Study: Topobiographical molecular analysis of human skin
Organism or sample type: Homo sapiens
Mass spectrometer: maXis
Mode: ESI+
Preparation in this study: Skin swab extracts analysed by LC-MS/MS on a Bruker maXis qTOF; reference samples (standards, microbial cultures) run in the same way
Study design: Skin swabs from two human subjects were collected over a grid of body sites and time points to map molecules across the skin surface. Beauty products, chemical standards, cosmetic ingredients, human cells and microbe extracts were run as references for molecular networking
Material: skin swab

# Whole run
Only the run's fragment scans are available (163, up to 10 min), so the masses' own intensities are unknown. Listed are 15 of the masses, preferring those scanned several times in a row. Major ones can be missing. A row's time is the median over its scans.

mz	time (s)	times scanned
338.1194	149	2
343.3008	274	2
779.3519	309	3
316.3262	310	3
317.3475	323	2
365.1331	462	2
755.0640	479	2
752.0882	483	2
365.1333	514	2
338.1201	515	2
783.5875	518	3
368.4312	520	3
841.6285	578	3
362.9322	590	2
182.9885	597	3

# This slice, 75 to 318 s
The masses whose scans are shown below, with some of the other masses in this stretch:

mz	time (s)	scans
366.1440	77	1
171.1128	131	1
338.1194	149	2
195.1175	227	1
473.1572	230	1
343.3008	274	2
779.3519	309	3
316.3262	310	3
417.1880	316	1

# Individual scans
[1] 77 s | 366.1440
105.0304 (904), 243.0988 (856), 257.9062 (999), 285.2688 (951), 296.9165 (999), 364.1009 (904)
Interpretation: Ion formula probably C20H20N3O4+. This scan alone may not settle the call.

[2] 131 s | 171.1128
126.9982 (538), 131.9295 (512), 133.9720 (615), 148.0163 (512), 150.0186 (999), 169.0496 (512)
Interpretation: Ion formula probably C8H15N2O2+.

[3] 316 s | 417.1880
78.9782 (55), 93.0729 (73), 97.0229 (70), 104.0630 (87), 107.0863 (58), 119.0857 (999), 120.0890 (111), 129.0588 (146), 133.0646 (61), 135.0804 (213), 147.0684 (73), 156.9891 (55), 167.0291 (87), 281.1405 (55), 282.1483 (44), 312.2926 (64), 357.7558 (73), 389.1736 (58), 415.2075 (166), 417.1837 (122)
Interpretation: Ion formula probably C23H29O7+. This scan alone may not settle the call. Estimated probability 0.76.
Peak assignments:
- 107.0863 = C8H11+
- 119.0857 = C9H11+
- 133.0646 = C9H9O+
- 135.0804 = C9H11O+
- 417.1837 = C23H29O7+ (precursor)

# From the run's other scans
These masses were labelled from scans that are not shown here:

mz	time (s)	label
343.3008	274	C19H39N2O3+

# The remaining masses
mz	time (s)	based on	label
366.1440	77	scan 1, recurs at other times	tentatively C20H20N3O4+ (perhaps background, or a peak's tail)
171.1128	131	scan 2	tentatively C8H15N2O2+
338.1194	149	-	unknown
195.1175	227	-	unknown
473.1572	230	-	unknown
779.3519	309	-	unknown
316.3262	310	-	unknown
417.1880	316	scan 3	tentatively C23H29O7+